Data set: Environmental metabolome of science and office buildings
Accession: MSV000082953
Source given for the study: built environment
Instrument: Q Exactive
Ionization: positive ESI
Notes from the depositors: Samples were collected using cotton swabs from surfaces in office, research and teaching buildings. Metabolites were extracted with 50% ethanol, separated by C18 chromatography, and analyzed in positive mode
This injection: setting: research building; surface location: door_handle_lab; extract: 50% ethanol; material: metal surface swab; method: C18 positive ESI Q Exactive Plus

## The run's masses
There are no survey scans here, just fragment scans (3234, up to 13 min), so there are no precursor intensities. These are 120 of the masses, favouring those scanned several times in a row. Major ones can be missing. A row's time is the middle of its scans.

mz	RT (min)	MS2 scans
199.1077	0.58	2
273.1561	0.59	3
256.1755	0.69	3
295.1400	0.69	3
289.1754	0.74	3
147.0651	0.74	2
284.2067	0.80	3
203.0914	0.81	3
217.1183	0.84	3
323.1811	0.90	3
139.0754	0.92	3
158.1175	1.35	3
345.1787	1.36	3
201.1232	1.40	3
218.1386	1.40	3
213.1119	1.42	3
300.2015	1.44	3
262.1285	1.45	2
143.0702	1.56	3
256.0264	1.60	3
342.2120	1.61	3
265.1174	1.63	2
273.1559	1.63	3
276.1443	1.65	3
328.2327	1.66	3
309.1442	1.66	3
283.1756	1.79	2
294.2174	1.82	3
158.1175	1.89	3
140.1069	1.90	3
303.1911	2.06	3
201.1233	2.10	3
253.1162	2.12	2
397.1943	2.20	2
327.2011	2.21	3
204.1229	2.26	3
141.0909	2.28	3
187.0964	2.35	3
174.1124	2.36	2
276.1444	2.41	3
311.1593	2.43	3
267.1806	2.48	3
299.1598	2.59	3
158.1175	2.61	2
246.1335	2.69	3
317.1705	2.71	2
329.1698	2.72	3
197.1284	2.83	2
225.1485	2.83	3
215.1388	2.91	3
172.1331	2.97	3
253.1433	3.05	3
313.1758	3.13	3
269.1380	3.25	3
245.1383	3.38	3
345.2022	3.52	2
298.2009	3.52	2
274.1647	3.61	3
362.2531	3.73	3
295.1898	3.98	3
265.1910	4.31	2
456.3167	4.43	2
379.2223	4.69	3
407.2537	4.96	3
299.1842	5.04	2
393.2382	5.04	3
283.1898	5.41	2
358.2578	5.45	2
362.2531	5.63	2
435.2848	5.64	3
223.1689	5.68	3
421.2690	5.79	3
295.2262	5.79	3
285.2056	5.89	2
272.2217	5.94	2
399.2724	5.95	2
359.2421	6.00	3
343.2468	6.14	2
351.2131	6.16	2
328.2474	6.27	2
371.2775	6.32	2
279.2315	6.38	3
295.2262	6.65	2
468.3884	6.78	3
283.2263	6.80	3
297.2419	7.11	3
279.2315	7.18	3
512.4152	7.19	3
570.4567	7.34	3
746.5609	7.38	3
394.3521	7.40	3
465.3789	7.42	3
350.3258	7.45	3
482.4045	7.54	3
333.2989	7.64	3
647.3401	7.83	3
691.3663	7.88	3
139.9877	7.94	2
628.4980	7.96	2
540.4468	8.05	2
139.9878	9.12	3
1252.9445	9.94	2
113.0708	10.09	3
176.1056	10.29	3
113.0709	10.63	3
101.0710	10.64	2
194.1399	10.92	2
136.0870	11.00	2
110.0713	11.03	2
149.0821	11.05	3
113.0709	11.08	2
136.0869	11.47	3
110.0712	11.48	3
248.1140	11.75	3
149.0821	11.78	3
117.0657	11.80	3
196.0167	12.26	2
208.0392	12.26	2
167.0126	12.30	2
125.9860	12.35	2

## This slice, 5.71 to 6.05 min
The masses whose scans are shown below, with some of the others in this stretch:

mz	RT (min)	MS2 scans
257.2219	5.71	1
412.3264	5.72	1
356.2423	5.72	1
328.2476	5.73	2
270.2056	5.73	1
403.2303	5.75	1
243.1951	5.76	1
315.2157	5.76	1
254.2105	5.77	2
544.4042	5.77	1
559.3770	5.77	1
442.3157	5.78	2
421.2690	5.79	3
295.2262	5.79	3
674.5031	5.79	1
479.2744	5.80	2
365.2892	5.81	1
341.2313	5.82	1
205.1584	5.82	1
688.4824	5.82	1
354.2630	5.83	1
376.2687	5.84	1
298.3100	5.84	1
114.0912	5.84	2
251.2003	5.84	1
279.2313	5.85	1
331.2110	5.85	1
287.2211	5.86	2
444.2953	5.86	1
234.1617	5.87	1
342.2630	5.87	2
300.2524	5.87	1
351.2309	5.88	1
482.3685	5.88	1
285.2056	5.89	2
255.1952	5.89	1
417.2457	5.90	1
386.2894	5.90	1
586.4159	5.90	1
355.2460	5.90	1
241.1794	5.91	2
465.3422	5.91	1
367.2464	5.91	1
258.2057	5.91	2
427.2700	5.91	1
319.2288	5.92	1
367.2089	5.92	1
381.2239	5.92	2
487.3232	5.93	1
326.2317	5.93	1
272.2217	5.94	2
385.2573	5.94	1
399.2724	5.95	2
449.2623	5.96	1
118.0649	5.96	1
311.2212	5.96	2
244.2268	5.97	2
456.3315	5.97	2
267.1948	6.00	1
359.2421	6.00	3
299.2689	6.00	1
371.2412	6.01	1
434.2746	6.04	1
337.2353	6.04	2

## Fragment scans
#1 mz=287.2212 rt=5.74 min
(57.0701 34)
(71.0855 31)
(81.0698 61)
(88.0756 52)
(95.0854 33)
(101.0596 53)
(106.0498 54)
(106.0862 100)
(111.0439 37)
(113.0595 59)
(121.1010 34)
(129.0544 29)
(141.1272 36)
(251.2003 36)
Best ion formula, uncertain: C16H31O4+.
Fragment ions: m/z 57.0701 C4H9+; m/z 71.0855 C5H11+; m/z 81.0698 C6H9+; m/z 95.0854 C7H11+; m/z 101.0596 C5H9O2+; m/z 111.0439 C6H7O2+; m/z 113.0595 C6H9O2+; m/z 121.1010 C9H13+; m/z 129.0544 C6H9O3+; m/z 141.1272 C9H17O+; m/z 251.2003 C16H27O2+ loss of 2 H2O

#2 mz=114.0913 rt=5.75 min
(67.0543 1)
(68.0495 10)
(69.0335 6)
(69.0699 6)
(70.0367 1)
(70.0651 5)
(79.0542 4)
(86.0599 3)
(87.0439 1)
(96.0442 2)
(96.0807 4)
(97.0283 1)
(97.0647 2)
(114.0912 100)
Composition C6H12NO+; not identified further.
Fragment ions: m/z 67.0543 C5H7+ loss of CH5NO; m/z 68.0495 C4H6N+ loss of C2H6O; m/z 69.0335 C4H5O+ loss of C2H7N; m/z 69.0699 C5H9+ loss of CH3NO; m/z 70.0651 C4H8N+ loss of C2H4O; m/z 79.0542 C6H7+ loss of H2O + NH3; m/z 86.0599 C4H8NO+ loss of C2H4; m/z 96.0807 C6H10N+ loss of H2O; m/z 97.0647 C6H9O+ loss of NH3; m/z 114.0912 precursor

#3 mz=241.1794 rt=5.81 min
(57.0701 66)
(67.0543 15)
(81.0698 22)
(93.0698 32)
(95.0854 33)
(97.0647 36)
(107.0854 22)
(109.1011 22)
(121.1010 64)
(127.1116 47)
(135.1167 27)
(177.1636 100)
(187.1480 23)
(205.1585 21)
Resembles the [M+H-H2O]+ spectrum of 8-hydroxy-8-(3-octyloxiran-2-yl)octanoic acid (CCCCCCCCC1OC1C(O)CCCCCCC(=O)O, m/z 297.2424); the precursor differs by -C4H8. Ion formula C14H25O3+. Treat the relationship as a lead only.
Fragment ions: m/z 57.0701 C4H9+; m/z 67.0543 C5H7+; m/z 81.0698 C6H9+; m/z 93.0698 C7H9+; m/z 95.0854 C7H11+; m/z 97.0647 C6H9O+; m/z 107.0854 C8H11+; m/z 109.1011 C8H13+; m/z 121.1010 C9H13+; m/z 135.1167 C10H15+; m/z 177.1636 C13H21+ loss of CH2O2 + H2O; m/z 187.1480 C14H19+ loss of 3 H2O; m/z 205.1585 C14H21O+ loss of 2 H2O

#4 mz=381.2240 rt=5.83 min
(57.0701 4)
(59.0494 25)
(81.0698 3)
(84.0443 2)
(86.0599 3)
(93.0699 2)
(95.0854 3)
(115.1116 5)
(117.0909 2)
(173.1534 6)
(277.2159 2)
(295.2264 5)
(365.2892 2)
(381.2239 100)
Composition C19H34NaO6+; not identified further. Another ion of the same compound would help confirm this.
Fragment ions: m/z 57.0701 C4H9+; m/z 59.0494 C3H7O+; m/z 81.0698 C6H9+; m/z 93.0699 C7H9+; m/z 95.0854 C7H11+; m/z 115.1116 C7H15O+; m/z 117.0909 C6H13O2+; m/z 173.1534 C10H21O2+; m/z 277.2159 C18H29O2+; m/z 295.2264 C18H31O3+ loss of CH3NaO3; m/z 381.2239 precursor

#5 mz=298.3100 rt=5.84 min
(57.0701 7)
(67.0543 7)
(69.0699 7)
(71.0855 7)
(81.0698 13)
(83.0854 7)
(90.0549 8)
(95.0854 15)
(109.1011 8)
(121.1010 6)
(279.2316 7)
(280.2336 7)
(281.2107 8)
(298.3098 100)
Composition C19H40NO+; not identified further.
Fragment ions: m/z 57.0701 C4H9+; m/z 67.0543 C5H7+; m/z 69.0699 C5H9+; m/z 71.0855 C5H11+; m/z 81.0698 C6H9+; m/z 83.0854 C6H11+; m/z 95.0854 C7H11+; m/z 109.1011 C8H13+; m/z 121.1010 C9H13+; m/z 298.3098 precursor

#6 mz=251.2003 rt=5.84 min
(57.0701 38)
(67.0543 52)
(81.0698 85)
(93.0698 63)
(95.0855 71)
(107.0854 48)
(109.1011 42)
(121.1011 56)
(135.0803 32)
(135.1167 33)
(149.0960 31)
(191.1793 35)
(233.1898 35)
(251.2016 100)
Composition C16H27O2+; not identified further.
Fragment ions: m/z 57.0701 C4H9+; m/z 67.0543 C5H7+; m/z 81.0698 C6H9+; m/z 93.0698 C7H9+; m/z 95.0855 C7H11+; m/z 107.0854 C8H11+; m/z 109.1011 C8H13+; m/z 121.1011 C9H13+; m/z 135.0803 C9H11O+; m/z 135.1167 C10H15+; m/z 149.0960 C10H13O+; m/z 191.1793 C14H23+ loss of C2H4O2; m/z 233.1898 C16H25O+ loss of H2O; m/z 251.2016 precursor

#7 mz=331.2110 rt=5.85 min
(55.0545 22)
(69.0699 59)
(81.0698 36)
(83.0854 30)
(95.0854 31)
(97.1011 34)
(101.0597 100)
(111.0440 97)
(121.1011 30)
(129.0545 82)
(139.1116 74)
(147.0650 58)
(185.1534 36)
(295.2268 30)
Precursor loses C6H10O4 to 185.1534. Low-mass fragments fit 147.0650 C6H11O4+, 139.1116 C9H15O+, 129.0545 C6H9O3+, 121.1011 C9H13+, 111.0440 C6H7O2+, 101.0597 C5H9O2+, 97.1011 C7H13+, 95.0854 C7H11+, 83.0854 C6H11+, 81.0698 C6H9+, 69.0699 C5H9+, 55.0545 C4H7+.

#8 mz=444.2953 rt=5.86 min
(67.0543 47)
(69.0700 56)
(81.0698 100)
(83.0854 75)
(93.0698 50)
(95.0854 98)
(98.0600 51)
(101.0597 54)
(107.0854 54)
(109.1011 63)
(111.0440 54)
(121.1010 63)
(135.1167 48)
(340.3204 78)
Best ion formula, uncertain: C23H42NO7+. This scan alone may not settle the call.
Fragment ions: m/z 67.0543 C5H7+; m/z 69.0700 C5H9+; m/z 81.0698 C6H9+; m/z 83.0854 C6H11+; m/z 93.0698 C7H9+; m/z 95.0854 C7H11+; m/z 98.0600 C5H8NO+; m/z 101.0597 C5H9O2+; m/z 107.0854 C8H11+; m/z 109.1011 C8H13+; m/z 111.0440 C6H7O2+; m/z 121.1010 C9H13+; m/z 135.1167 C10H15+

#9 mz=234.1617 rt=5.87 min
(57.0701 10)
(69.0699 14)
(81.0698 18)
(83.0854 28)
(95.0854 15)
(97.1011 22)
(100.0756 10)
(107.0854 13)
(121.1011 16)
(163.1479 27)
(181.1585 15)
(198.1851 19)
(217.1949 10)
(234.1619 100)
[M+H]+ of C12H24ClNO; a weak lead is 12-chlorododecanamide, NC(=O)CCCCCCCCCCCCl or something close to it.
Fragment ions: m/z 57.0701 C4H9+; m/z 69.0699 C5H9+; m/z 81.0698 C6H9+; m/z 83.0854 C6H11+; m/z 95.0854 C7H11+; m/z 97.1011 C7H13+; m/z 100.0756 C5H10NO+; m/z 107.0854 C8H11+; m/z 121.1011 C9H13+; m/z 198.1851 C12H24NO+ loss of HCl; m/z 234.1619 precursor

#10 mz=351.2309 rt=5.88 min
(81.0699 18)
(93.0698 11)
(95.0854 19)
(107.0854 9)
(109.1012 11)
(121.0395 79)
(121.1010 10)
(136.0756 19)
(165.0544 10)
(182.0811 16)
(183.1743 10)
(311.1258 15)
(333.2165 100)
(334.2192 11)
Low-mass fragments fit 136.0756 C8H10NO+, 121.1010 C9H13+, 109.1012 C8H13+, 107.0854 C8H11+, 95.0854 C7H11+, 93.0698 C7H9+, 81.0699 C6H9+. Commonly read as 136.0756 (tyrosine immonium), though other structures fit.

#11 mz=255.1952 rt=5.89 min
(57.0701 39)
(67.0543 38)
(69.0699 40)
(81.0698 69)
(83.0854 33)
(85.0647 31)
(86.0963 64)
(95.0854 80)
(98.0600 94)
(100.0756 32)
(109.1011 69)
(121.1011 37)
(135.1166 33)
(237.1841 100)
Precursor loses H2O to 237.1841. Low-mass fragments fit 135.1166 C10H15+, 121.1011 C9H13+, 109.1011 C8H13+, 95.0854 C7H11+, 85.0647 C5H9O+, 83.0854 C6H11+, 81.0698 C6H9+, 69.0699 C5H9+, 67.0543 C5H7+, 57.0701 C4H9+.

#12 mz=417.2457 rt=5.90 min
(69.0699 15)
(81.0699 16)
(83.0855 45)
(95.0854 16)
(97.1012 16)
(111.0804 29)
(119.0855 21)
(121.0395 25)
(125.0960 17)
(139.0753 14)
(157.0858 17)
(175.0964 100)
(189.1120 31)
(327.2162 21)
Low-mass fragments fit 157.0858 C8H13O3+, 125.0960 C8H13O+, 119.0855 C9H11+, 111.0804 C7H11O+, 97.1012 C7H13+, 95.0854 C7H11+, 83.0855 C6H11+, 81.0699 C6H9+, 69.0699 C5H9+.

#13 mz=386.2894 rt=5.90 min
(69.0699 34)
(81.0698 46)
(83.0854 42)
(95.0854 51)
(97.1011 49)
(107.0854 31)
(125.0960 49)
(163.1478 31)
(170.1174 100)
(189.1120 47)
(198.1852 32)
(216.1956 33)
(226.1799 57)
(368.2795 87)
Likely formula C21H39NO5 ([M+H]+, ion C21H40NO5+).
Fragment ions: m/z 69.0699 C5H9+; m/z 81.0698 C6H9+; m/z 83.0854 C6H11+; m/z 95.0854 C7H11+; m/z 97.1011 C7H13+; m/z 107.0854 C8H11+; m/z 125.0960 C8H13O+; m/z 163.1478 C12H19+; m/z 170.1174 C9H16NO2+; m/z 189.1120 C9H17O4+; m/z 198.1852 C12H24NO+; m/z 216.1956 C12H26NO2+; m/z 226.1799 C13H24NO2+; m/z 368.2795 C21H38NO4+ loss of H2O

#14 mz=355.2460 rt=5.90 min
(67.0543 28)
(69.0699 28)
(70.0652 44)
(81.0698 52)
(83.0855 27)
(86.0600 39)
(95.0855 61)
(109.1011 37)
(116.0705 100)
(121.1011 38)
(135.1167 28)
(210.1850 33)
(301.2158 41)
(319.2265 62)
Low-mass fragments fit 135.1167 C10H15+, 121.1011 C9H13+, 116.0705 C5H10NO2+, 109.1011 C8H13+, 95.0855 C7H11+, 86.0600 C4H8NO+, 83.0855 C6H11+, 81.0698 C6H9+, 70.0652 C4H8N+, 69.0699 C5H9+, 67.0543 C5H7+. Commonly read as 70.0652 (proline immonium), though other structures fit.

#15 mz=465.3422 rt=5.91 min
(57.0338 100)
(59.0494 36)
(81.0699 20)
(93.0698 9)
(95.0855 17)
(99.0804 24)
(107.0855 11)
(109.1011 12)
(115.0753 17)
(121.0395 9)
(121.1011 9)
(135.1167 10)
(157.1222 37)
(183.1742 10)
Best ion formula, uncertain: C24H49O8+. Another ion of the same compound would help confirm this.
Fragment ions: m/z 57.0338 C3H5O+; m/z 59.0494 C3H7O+; m/z 81.0699 C6H9+; m/z 93.0698 C7H9+; m/z 95.0855 C7H11+; m/z 99.0804 C6H11O+; m/z 107.0855 C8H11+; m/z 109.1011 C8H13+; m/z 115.0753 C6H11O2+; m/z 121.1011 C9H13+; m/z 135.1167 C10H15+; m/z 157.1222 C9H17O2+; m/z 183.1742 C12H23O+

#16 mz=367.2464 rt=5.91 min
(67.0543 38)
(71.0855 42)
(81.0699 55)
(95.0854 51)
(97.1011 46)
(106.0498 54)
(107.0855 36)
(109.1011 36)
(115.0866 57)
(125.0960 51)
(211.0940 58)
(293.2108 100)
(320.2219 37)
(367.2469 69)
Low-mass fragments fit 125.0960 C8H13O+, 115.0866 C5H11N2O+, 109.1011 C8H13+, 107.0855 C8H11+, 106.0498 C3H8NO3+, 97.1011 C7H13+, 95.0854 C7H11+, 81.0699 C6H9+, 71.0855 C5H11+, 67.0543 C5H7+.

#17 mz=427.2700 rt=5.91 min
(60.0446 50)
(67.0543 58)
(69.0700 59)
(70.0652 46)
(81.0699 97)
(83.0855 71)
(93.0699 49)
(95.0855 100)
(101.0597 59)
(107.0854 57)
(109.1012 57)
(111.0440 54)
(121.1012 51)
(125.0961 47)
Formula candidates: C24H35N4O3+ 0.49. Low-mass fragments fit 125.0961 C8H13O+, 121.1012 C9H13+, 111.0440 C6H7O2+, 109.1012 C8H13+, 107.0854 C8H11+, 101.0597 C5H9O2+, 95.0855 C7H11+, 93.0699 C7H9+, 83.0855 C6H11+, 81.0699 C6H9+, 70.0652 C4H8N+, 69.0700 C5H9+, 67.0543 C5H7+, 60.0446 C2H6NO+. Commonly read as 70.0652 (proline immonium), though other structures fit.

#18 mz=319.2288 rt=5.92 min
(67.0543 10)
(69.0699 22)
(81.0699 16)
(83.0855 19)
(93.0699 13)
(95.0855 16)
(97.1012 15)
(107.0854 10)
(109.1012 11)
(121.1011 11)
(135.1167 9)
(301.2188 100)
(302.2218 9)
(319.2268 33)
Best ion formula, uncertain: C20H31O3+.
Fragment ions: m/z 67.0543 C5H7+; m/z 69.0699 C5H9+; m/z 81.0699 C6H9+; m/z 83.0855 C6H11+; m/z 93.0699 C7H9+; m/z 95.0855 C7H11+; m/z 97.1012 C7H13+; m/z 107.0854 C8H11+; m/z 109.1012 C8H13+; m/z 121.1011 C9H13+; m/z 135.1167 C10H15+; m/z 319.2268 precursor

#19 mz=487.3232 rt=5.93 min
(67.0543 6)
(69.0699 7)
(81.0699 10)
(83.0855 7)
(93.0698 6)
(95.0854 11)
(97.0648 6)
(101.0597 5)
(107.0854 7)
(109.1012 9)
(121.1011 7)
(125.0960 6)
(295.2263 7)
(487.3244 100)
Low-mass fragments fit 125.0960 C8H13O+, 121.1011 C9H13+, 109.1012 C8H13+, 107.0854 C8H11+, 101.0597 C5H9O2+, 97.0648 C6H9O+, 95.0854 C7H11+, 93.0698 C7H9+, 83.0855 C6H11+, 81.0699 C6H9+, 69.0699 C5H9+, 67.0543 C5H7+.

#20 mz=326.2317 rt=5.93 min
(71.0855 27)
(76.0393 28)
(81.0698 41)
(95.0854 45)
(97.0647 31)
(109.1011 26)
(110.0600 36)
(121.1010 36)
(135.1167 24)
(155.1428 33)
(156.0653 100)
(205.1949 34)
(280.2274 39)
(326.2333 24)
Likely formula C18H31NO4 ([M+H]+, ion C18H32NO4+).
Fragment ions: m/z 71.0855 C5H11+; m/z 76.0393 C2H6NO2+; m/z 81.0698 C6H9+; m/z 95.0854 C7H11+; m/z 97.0647 C6H9O+; m/z 109.1011 C8H13+; m/z 110.0600 C6H8NO+; m/z 121.1010 C9H13+; m/z 135.1167 C10H15+; m/z 155.1428 C10H19O+; m/z 156.0653 C7H10NO3+; m/z 205.1949 C15H25+; m/z 280.2274 C17H30NO2+ loss of CH2O2; m/z 326.2333 precursor

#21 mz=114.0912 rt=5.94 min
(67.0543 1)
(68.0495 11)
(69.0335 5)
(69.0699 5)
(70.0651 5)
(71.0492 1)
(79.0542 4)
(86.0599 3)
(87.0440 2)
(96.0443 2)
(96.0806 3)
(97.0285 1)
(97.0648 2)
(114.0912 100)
Composition C6H12NO+; not identified further.
Fragment ions: m/z 67.0543 C5H7+ loss of CH5NO; m/z 68.0495 C4H6N+ loss of C2H6O; m/z 69.0335 C4H5O+ loss of C2H7N; m/z 69.0699 C5H9+ loss of CH3NO; m/z 70.0651 C4H8N+ loss of C2H4O; m/z 71.0492 C4H7O+ loss of C2H5N; m/z 79.0542 C6H7+ loss of H2O + NH3; m/z 86.0599 C4H8NO+ loss of C2H4; m/z 96.0806 C6H10N+ loss of H2O; m/z 97.0648 C6H9O+ loss of NH3; m/z 114.0912 precursor

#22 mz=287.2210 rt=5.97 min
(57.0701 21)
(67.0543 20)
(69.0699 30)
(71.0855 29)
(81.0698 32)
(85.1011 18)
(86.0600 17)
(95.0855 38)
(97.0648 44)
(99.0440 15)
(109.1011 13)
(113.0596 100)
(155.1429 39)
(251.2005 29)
Likely formula C16H30O4 ([M+H]+, ion C16H31O4+).
Fragment ions: m/z 57.0701 C4H9+; m/z 67.0543 C5H7+; m/z 69.0699 C5H9+; m/z 71.0855 C5H11+; m/z 81.0698 C6H9+; m/z 85.1011 C6H13+; m/z 95.0855 C7H11+; m/z 97.0648 C6H9O+; m/z 99.0440 C5H7O2+; m/z 109.1011 C8H13+; m/z 113.0596 C6H9O2+; m/z 155.1429 C10H19O+; m/z 251.2005 C16H27O2+ loss of 2 H2O

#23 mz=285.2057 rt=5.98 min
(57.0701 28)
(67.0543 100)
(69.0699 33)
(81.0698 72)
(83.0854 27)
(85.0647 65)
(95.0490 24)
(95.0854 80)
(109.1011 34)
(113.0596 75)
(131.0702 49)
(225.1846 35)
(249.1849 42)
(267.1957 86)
C16H29O4+ fits the precursor's mass; [M+H]+ of C16H28O4. Structure not assigned.
Fragment ions: m/z 57.0701 C4H9+; m/z 67.0543 C5H7+; m/z 69.0699 C5H9+; m/z 81.0698 C6H9+; m/z 83.0854 C6H11+; m/z 85.0647 C5H9O+; m/z 95.0490 C6H7O+; m/z 95.0854 C7H11+; m/z 109.1011 C8H13+; m/z 113.0596 C6H9O2+; m/z 131.0702 C6H11O3+; m/z 225.1846 C14H25O2+ loss of C2H4O2; m/z 249.1849 C16H25O2+ loss of 2 H2O; m/z 267.1957 C16H27O3+ loss of H2O

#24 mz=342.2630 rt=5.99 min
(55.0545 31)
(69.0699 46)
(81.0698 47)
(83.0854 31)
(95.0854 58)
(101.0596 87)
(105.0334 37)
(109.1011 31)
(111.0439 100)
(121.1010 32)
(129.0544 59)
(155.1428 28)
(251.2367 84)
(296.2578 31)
Composition C19H36NO4+; not identified further.
Fragment ions: m/z 55.0545 C4H7+; m/z 69.0699 C5H9+; m/z 81.0698 C6H9+; m/z 83.0854 C6H11+; m/z 95.0854 C7H11+; m/z 101.0596 C5H9O2+; m/z 105.0334 C7H5O+; m/z 109.1011 C8H13+; m/z 111.0439 C6H7O2+; m/z 121.1010 C9H13+; m/z 129.0544 C6H9O3+; m/z 155.1428 C10H19O+; m/z 251.2367 C17H31O+ loss of C2H5NO3; m/z 296.2578 C18H34NO2+ loss of CH2O2

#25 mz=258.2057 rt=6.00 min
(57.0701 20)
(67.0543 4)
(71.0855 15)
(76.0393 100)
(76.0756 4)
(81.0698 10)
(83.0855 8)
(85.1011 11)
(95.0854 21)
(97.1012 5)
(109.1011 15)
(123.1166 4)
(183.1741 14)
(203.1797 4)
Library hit: N-Lauroylglycine; C14H27NO3; [M+H]+; CCCCCCCCCCCC(=O)NCC(=O)O. Chain, branch and double-bond positions are not determined.
Fragment ions: m/z 57.0701 C4H9+; m/z 67.0543 C5H7+; m/z 71.0855 C5H11+; m/z 76.0393 C2H6NO2+; m/z 81.0698 C6H9+; m/z 83.0855 C6H11+; m/z 85.1011 C6H13+; m/z 95.0854 C7H11+; m/z 97.1012 C7H13+; m/z 109.1011 C8H13+; m/z 123.1166 C9H15+

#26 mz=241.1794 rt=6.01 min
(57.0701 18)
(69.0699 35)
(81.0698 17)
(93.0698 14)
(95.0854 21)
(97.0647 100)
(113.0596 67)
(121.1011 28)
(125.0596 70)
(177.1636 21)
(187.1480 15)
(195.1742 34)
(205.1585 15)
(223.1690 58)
Likely formula C14H24O3 ([M+H]+, ion C14H25O3+).
Fragment ions: m/z 57.0701 C4H9+; m/z 69.0699 C5H9+; m/z 81.0698 C6H9+; m/z 93.0698 C7H9+; m/z 95.0854 C7H11+; m/z 97.0647 C6H9O+; m/z 113.0596 C6H9O2+; m/z 121.1011 C9H13+; m/z 125.0596 C7H9O2+; m/z 177.1636 C13H21+ loss of CH2O2 + H2O; m/z 187.1480 C14H19+ loss of 3 H2O; m/z 195.1742 C13H23O+ loss of CH2O2; m/z 205.1585 C14H21O+ loss of 2 H2O; m/z 223.1690 C14H23O2+ loss of H2O

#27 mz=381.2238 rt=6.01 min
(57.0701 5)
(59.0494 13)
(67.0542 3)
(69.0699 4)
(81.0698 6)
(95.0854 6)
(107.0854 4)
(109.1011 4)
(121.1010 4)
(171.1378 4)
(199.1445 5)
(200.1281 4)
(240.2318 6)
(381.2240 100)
Low-mass fragments fit 171.1378 C10H19O2+, 121.1010 C9H13+, 109.1011 C8H13+, 107.0854 C8H11+, 95.0854 C7H11+, 81.0698 C6H9+, 69.0699 C5H9+, 67.0542 C5H7+, 59.0494 C3H7O+, 57.0701 C4H9+.

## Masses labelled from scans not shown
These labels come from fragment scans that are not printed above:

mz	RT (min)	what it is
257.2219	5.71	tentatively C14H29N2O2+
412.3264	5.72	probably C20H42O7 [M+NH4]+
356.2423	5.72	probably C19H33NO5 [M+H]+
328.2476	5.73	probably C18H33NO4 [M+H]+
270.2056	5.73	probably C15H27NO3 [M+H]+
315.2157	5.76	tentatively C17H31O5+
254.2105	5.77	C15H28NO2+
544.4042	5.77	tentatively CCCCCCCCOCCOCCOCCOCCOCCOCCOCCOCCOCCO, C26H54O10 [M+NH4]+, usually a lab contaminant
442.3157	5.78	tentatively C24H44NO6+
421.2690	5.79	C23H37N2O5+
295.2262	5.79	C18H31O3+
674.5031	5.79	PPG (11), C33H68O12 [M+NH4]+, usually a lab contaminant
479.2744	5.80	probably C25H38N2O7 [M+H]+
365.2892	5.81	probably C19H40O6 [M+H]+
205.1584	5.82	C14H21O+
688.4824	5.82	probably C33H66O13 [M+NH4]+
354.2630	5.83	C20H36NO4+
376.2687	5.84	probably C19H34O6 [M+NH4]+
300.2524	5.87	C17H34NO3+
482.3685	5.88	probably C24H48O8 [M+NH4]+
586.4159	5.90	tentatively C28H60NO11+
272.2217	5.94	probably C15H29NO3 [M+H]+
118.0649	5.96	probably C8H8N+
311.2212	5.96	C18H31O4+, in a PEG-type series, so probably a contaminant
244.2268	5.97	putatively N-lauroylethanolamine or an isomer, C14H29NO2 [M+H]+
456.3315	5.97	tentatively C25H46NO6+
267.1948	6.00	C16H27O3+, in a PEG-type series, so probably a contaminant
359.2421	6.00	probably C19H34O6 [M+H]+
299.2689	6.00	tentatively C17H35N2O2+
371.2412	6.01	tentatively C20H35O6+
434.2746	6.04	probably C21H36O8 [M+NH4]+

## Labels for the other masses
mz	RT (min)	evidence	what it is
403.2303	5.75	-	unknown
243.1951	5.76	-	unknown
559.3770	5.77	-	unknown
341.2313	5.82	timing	probably [M+H-H2O]+ of the molecule that gives 376.2687 (C19H34O6)
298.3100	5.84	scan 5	C19H40NO+
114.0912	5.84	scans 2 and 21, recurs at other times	C6H12NO+ (perhaps background, or a peak's tail)
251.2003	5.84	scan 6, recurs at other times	C16H27O2+ (perhaps background, or a peak's tail)
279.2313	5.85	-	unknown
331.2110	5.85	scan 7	unknown
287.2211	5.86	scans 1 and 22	probably C16H30O4 [M+H]+
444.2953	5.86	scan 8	tentatively C23H42NO7+
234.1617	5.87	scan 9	tentatively 12-chlorododecanamide or an isomer, C12H24ClNO [M+H]+
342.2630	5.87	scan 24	C19H36NO4+
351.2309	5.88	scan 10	unknown
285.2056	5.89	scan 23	probably C16H28O4 [M+H]+
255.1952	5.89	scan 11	unknown
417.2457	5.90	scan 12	unknown
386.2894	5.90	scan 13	probably C21H39NO5 [M+H]+
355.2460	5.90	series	likely an ethoxylated polymer, one of a series 44.026 Da apart in neutral mass
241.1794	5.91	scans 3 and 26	probably C14H24O3 [M+H]+
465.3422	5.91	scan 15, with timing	probably [M+H]+ of the molecule that gives 482.3685 (C24H48O8)
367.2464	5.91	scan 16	unknown
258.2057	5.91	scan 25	putatively N-Lauroylglycine or an isomer, C14H27NO3 [M+H]+
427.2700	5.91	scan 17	unknown
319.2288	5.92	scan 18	tentatively C20H31O3+
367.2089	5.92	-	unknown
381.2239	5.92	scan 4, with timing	probably [M+Na]+ of the molecule that gives 359.2421 (C19H34O6)
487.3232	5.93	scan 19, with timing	probably [M+Na]+ of the molecule that gives 482.3685 (C24H48O8)
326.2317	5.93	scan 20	probably C18H31NO4 [M+H]+
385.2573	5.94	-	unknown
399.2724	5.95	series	likely an ethoxylated polymer, one of a series 44.026 Da apart in neutral mass
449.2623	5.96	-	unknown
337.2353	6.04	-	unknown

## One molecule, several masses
- At 5.84 min, 2 masses probably come from one molecule, C19H34O6: 376.2687 [M+NH4]+ and 341.2313 [M+H-H2O]+.
- At 5.88 min, 3 masses probably come from one molecule, C24H48O8: 482.3685 [M+NH4]+, 465.3422 [M+H]+ and 487.3232 [M+Na]+.
- At 6.00 min, 2 masses probably come from one molecule, C19H34O6: 359.2421 [M+H]+ and 381.2239 [M+Na]+.